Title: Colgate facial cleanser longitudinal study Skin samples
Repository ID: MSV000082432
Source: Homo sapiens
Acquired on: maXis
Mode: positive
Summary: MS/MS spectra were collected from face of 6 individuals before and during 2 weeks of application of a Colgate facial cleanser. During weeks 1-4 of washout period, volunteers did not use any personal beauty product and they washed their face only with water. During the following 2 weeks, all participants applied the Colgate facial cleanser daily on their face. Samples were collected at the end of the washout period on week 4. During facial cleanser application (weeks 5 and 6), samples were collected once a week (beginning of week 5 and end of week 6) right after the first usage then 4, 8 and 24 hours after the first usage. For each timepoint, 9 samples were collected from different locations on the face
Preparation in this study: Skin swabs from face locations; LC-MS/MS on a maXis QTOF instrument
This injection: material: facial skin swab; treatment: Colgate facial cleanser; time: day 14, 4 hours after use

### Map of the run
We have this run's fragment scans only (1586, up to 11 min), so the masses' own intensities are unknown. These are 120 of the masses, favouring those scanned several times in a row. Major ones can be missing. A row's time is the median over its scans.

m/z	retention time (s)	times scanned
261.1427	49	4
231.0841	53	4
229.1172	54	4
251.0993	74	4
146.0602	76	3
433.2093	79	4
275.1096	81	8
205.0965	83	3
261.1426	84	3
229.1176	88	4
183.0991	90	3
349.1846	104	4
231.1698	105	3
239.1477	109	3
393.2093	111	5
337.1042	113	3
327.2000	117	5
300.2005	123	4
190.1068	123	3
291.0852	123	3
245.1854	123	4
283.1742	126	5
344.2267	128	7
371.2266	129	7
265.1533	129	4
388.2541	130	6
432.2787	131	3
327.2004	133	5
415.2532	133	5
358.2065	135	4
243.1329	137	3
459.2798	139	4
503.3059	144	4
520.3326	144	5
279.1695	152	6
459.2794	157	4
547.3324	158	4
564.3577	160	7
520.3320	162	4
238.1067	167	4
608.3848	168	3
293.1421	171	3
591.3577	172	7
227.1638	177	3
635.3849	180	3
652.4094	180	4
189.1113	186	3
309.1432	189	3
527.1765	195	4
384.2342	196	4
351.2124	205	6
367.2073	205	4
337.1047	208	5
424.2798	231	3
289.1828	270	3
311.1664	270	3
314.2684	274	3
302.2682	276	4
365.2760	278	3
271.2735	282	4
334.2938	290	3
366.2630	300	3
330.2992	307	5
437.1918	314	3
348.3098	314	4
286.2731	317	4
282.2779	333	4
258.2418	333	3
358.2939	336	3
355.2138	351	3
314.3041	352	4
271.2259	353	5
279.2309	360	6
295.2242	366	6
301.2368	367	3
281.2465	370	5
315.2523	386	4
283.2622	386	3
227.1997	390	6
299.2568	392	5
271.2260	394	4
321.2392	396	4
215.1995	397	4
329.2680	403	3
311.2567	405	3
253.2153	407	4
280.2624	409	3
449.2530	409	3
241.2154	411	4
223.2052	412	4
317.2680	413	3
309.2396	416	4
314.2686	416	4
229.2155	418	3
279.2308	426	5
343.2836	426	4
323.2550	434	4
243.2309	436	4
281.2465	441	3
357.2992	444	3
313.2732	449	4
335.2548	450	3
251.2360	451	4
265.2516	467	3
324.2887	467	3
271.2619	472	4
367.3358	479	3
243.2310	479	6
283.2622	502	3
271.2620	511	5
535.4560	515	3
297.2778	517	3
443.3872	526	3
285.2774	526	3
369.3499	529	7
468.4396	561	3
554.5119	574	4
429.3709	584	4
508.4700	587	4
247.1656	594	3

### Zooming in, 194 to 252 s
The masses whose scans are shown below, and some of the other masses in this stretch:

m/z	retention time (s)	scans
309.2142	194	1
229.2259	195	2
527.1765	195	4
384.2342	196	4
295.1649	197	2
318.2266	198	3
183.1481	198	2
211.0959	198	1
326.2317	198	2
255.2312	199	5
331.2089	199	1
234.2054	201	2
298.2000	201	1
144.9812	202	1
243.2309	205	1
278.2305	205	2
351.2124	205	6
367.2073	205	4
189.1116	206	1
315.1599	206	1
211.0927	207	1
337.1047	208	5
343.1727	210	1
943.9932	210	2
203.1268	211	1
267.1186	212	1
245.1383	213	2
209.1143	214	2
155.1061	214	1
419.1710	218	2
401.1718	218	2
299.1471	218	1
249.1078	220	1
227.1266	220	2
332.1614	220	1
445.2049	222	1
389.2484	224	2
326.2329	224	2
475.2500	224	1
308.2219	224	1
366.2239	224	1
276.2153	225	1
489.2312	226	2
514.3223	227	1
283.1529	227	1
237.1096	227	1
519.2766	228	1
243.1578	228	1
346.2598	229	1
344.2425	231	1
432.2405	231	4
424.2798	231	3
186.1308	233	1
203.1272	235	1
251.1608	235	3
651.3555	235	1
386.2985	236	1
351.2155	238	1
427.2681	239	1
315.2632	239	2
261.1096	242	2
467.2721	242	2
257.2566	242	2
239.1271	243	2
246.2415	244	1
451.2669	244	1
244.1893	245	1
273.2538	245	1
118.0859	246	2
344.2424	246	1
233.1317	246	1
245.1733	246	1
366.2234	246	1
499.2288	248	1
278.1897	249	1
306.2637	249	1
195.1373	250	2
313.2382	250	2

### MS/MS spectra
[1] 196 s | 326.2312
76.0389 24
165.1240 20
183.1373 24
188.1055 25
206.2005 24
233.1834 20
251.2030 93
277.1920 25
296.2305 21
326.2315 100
Tentative composition C18H32NO4+. Much of the strong signal is not assigned to this ion.

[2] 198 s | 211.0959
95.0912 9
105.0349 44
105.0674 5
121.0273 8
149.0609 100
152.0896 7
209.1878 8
Ion formula C11H15O4+; adduct and structure open. A better scan would help confirm this.

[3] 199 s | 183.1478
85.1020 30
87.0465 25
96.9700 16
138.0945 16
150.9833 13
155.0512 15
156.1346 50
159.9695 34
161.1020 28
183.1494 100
Ion formula C10H19N2O+; adduct and structure open. A better scan would help confirm this. Much of the strong signal is not assigned to this ion.

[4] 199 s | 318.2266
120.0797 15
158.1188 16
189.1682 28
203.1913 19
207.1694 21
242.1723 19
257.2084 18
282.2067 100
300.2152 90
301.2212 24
C16H32NO5+; most likely C16H31NO5 as [M+H]+. No structure assigned.

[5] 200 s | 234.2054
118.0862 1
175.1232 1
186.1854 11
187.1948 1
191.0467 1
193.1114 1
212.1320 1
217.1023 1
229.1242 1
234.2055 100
Tentative composition C12H28NO3+.
Structure candidates, most likely first:
- 0.14 N,N-bis(2-hydroxyethyl)octan-1-amine oxide, CCCCCCCC[N+]([O-])(CCO)CCO as [M+H]+
- 0.03 3-[2-hydroxyoctyl(methyl)amino]propane-1,2-diol, CCCCCCC(O)CN(C)CC(O)CO as [M+H]+
- 0.03 hexyl-hydroxy-(4-hydroxybutyl)-(2-hydroxyethyl)azanium, CCCCCC[N+](O)(CCO)CCCCO as [M]+
- 0.80 not listed
Peak assignments:
- 118.0862 = C5H12NO2+
- 186.1854 = C11H24NO+
- 234.2055 = C12H28NO3+ precursor

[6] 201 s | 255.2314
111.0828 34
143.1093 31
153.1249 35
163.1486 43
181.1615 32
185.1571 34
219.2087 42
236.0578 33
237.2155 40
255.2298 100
C16H31O2+; most likely C16H30O2 as [M+H]+. No structure assigned. Much of the strong signal is not assigned to this ion.

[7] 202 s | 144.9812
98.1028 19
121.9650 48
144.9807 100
Tentative composition C2H7ClO3P+. A better scan would help confirm this.

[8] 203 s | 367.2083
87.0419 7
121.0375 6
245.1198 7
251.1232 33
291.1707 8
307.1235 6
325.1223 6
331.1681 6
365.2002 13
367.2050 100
Tentative composition C18H32NaO6+.

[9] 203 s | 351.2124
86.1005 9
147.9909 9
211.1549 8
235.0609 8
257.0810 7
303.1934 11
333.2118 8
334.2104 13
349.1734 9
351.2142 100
Tentative composition C18H32NaO5+. This ion alone may not settle the call.

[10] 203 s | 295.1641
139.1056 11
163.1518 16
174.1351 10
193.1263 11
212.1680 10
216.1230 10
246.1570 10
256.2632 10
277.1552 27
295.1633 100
Tentative composition C15H23N2O4+. A better scan would help confirm this.

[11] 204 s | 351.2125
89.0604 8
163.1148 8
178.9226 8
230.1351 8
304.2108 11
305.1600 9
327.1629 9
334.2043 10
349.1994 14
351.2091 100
Small ions: 89.0604 C4H9O2+. Commonly read as 89.0604 (polyethylene glycol unit), though other structures fit. No formula scored well. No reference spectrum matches.

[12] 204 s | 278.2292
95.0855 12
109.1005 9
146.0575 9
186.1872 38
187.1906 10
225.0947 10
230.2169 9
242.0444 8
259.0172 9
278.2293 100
No formula scored well. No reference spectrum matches.

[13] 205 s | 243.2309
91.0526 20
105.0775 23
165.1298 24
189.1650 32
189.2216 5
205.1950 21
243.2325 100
Tentative composition C15H31O2+. A better scan would help confirm this.

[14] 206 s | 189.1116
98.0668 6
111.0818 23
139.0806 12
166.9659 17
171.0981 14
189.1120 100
Tentative composition C9H17O4+. A better scan would help confirm this.

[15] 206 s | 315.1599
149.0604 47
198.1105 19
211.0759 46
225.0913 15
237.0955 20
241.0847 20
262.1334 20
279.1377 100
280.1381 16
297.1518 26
C19H23O4+; most likely C19H22O4 as [M+H]+. No structure assigned.
Peak assignments:
- 149.0604 = C9H9O2+
- 211.0759 = C14H11O2+
- 225.0913 = C15H13O2+
- 241.0847 = C15H13O3+
- 279.1377 = C19H19O2+

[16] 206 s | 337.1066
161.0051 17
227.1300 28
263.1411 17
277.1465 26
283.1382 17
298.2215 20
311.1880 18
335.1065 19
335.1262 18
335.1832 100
Tentative composition C18H18NaO5+. This ion alone may not settle the call. Much of the strong signal is not assigned to this ion.

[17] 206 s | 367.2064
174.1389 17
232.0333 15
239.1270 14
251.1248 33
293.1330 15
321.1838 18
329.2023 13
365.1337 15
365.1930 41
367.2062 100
Tentative composition C18H32NaO6+. A better scan would help confirm this.

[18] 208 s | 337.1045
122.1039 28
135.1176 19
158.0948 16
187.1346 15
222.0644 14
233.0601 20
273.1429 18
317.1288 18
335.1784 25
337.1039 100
Tentative composition C18H18NaO5+. This ion alone may not settle the call.

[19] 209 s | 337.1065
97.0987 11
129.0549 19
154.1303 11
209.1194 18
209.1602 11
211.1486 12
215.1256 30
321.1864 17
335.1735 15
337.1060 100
Tentative composition C18H18NaO5+. This ion alone may not settle the call.

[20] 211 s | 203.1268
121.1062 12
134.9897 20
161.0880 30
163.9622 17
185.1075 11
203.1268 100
Ion formula C10H19O4+; adduct and structure open. A better scan would help confirm this.

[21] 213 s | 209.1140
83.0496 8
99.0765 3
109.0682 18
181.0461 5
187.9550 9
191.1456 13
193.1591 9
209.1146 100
Tentative composition C10H18NaO3+. A better scan would help confirm this.

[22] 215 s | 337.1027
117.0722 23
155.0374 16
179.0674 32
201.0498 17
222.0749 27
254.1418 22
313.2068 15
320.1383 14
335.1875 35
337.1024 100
Tentative composition C18H18NaO5+. This ion alone may not settle the call.

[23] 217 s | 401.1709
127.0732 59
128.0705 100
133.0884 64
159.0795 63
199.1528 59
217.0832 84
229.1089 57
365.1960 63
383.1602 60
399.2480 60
Mass differences fit H2O to 383.1602, HCl to 365.1960. No formula scored well. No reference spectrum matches.

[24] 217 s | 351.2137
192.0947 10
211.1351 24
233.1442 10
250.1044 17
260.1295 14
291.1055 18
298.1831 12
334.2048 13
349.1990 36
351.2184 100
Tentative composition C20H31O5+. A better scan would help confirm this.

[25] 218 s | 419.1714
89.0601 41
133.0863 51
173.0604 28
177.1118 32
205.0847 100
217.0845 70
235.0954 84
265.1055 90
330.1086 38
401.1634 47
[M+H]+ of C22H26O8; best candidate, uncertain: syringaresinol, COc1cc(C2OCC3C(c4cc(OC)c(O)c(OC)c4)OCC23)cc(OC)c1O.
Structure candidates for C22H26O8 [M+H]+, most likely first:
- 0.61 syringaresinol, COc1cc(C2OCC3C(c4cc(OC)c(O)c(OC)c4)OCC23)cc(OC)c1O
- 0.39 not listed
Peak assignments:
- 89.0601 = C4H9O2+
- 133.0863 = C6H13O3+
- 173.0604 = C11H9O2+
- 177.1118 = C8H17O4+
- 205.0847 = C12H13O3+
- 217.0845 = C13H13O3+
- 235.0954 = C13H15O4+
- 265.1055 = C14H17O5+

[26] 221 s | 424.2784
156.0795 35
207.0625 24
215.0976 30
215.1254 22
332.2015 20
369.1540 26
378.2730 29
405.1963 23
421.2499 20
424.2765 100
Mass differences fit CH2O2 to 378.2730. No formula scored well. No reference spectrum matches.

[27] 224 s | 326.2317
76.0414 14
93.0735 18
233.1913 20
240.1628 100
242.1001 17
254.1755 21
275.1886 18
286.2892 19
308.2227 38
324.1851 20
Tentative composition C18H32NO4+. Much of the strong signal is not assigned to this ion.

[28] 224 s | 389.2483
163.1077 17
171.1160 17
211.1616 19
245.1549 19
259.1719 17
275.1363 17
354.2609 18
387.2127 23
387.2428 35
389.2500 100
Small ions: 171.1160 C13H15+. No formula scored well. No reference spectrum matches.

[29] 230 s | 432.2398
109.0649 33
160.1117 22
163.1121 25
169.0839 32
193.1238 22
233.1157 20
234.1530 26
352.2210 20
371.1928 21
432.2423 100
Small ions: 163.1121 C11H15O+, 160.1117 C11H14N+. No formula scored well. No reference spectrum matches.

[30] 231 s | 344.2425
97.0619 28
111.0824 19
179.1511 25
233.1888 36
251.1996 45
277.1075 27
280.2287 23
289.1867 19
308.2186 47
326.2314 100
Mass differences fit H2O to 326.2314. Formula candidates: C18H34NO5+, score 0.92. If right, neutral C18H33NO5, [M+H]+. Assuming C18H34NO5+: assigned product ions: 326.2314 C18H32NO4+, 308.2186 C18H30NO3+, 251.1996 C16H27O2+, 233.1888 C16H25O+. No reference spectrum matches.

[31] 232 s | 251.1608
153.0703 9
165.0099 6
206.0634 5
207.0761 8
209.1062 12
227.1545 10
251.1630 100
Tentative composition C13H24NaO3+. A better scan would help confirm this.

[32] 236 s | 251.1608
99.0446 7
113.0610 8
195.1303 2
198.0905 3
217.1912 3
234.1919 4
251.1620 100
Tentative composition C13H24NaO3+. A better scan would help confirm this.

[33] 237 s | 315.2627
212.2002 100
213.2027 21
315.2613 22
Tentative composition C17H35N2O3+.
Structure candidates for C17H34N2O3 [M+H]+, most likely first:
- 0.28 2-[3-(decanoylamino)propyl-dimethylazaniumyl]acetate, CCCCCCCCCC(=O)NCCC[N+](C)(C)CC(=O)[O-]
- 0.72 not listed
Peak assignments:
- 212.2002 = C13H26NO+
- 315.2613 = C17H35N2O3+ precursor

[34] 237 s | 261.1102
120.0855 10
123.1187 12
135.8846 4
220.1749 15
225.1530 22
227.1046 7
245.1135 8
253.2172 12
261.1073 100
Tentative composition C13H18NaO4+. A better scan would help confirm this.

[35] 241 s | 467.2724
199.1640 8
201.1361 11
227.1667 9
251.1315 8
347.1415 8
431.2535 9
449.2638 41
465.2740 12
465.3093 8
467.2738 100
Mass differences fit H2O to 449.2638. Formula candidates: C24H39N2O7+, score 0.42. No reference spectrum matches.

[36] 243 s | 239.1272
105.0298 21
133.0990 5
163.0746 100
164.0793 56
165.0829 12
C13H19O4+; most likely C13H18O4 as [M+H]+. No structure assigned. Likely class: Benzene and substituted derivatives. A better scan would help confirm this.
Structure candidates for C13H18O4 [M+H]+, most likely first:
- 0.17 1-(2-hydroxypropoxy)propan-2-yl benzoate, CC(O)COCC(C)OC(=O)c1ccccc1
- 0.08 1-(1-hydroxypropan-2-yloxy)propan-2-yl benzoate, CC(CO)OCC(C)OC(=O)c1ccccc1
- 0.08 2-(2-hydroxypropoxy)propyl benzoate, CC(O)COC(C)COC(=O)c1ccccc1
- 0.05 3-(3-hydroxypropoxy)propyl benzoate, O=C(OCCCOCCCO)c1ccccc1
- 0.04 2-(1-hydroxypropan-2-yloxy)propyl benzoate, CC(CO)OC(C)COC(=O)c1ccccc1
- 0.58 not listed
Peak assignments:
- 163.0746 = C10H11O2+

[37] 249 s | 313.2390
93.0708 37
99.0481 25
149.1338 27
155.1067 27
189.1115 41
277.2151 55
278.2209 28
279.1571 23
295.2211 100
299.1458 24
Tentative composition C18H33O4+. A better scan would help confirm this. Much of the strong signal is not assigned to this ion.

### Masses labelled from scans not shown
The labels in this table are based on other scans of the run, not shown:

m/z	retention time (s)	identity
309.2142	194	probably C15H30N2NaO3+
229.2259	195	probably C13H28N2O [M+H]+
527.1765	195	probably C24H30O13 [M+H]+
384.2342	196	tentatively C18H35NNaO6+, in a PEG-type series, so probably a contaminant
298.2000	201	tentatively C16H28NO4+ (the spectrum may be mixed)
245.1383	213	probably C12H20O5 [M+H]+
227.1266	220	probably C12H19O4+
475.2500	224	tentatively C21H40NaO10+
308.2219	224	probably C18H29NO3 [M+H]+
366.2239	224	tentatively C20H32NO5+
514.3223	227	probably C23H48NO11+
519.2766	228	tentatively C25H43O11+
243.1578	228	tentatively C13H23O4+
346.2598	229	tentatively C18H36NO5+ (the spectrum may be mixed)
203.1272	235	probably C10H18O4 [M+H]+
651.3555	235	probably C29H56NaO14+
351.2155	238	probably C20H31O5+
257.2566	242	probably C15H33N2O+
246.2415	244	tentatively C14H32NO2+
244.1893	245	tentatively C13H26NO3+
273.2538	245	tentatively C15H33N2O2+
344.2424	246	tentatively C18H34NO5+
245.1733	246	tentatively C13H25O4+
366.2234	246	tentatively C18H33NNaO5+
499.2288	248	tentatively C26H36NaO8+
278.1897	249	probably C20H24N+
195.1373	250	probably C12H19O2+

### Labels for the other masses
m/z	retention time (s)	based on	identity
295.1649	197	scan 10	tentatively C15H23N2O4+
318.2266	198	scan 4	probably C16H31NO5 [M+H]+
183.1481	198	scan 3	probably C10H19N2O+ (the spectrum may be mixed)
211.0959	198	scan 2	probably C11H15O4+
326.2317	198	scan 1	tentatively C18H32NO4+ (the spectrum may be mixed)
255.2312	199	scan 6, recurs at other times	probably C16H30O2 [M+H]+ (the spectrum may be mixed) (perhaps background, or a peak's tail)
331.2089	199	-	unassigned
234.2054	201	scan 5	tentatively C12H28NO3+
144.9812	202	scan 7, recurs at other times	tentatively C2H7ClO3P+ (perhaps background, or a peak's tail)
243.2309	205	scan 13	tentatively C15H31O2+
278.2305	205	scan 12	unassigned
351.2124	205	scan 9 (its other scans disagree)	tentatively C18H32NaO5+
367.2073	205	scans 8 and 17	tentatively C18H32NaO6+
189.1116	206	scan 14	tentatively C9H17O4+
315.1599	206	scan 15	probably C19H22O4 [M+H]+
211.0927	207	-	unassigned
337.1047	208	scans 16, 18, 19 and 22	tentatively C18H18NaO5+ (the spectrum may be mixed)
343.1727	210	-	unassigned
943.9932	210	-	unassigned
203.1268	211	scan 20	probably C10H19O4+
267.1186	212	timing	probably [M+Na]+ of the molecule that gives 245.1383 (C12H20O5)
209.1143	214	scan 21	tentatively C10H18NaO3+
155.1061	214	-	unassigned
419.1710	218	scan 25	tentatively syringaresinol, C22H26O8 [M+H]+
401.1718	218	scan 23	unassigned
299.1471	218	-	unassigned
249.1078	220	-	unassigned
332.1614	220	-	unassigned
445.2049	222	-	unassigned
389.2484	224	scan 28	unassigned
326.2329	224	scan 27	tentatively C18H32NO4+ (the spectrum may be mixed)
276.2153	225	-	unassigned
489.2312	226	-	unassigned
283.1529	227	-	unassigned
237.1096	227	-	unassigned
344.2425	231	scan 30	unassigned
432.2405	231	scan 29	unassigned
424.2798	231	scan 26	unassigned
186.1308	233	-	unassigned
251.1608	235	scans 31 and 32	tentatively C13H24NaO3+
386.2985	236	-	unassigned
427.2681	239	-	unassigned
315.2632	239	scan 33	tentatively C17H35N2O3+
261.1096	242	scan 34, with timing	probably [M+Na]+ of the molecule that gives 239.1271 (C13H18O4)
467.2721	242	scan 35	unassigned
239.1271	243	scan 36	probably C13H18O4 [M+H]+
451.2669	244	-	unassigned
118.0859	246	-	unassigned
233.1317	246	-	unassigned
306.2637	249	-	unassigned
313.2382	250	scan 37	tentatively C18H33O4+ (the spectrum may be mixed)

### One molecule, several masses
- At 213 s, 2 masses probably come from one molecule, C12H20O5: 245.1383 [M+H]+ and 267.1186 [M+Na]+.
- At 243 s, 2 masses probably come from one molecule, C13H18O4: 239.1271 [M+H]+ and 261.1096 [M+Na]+.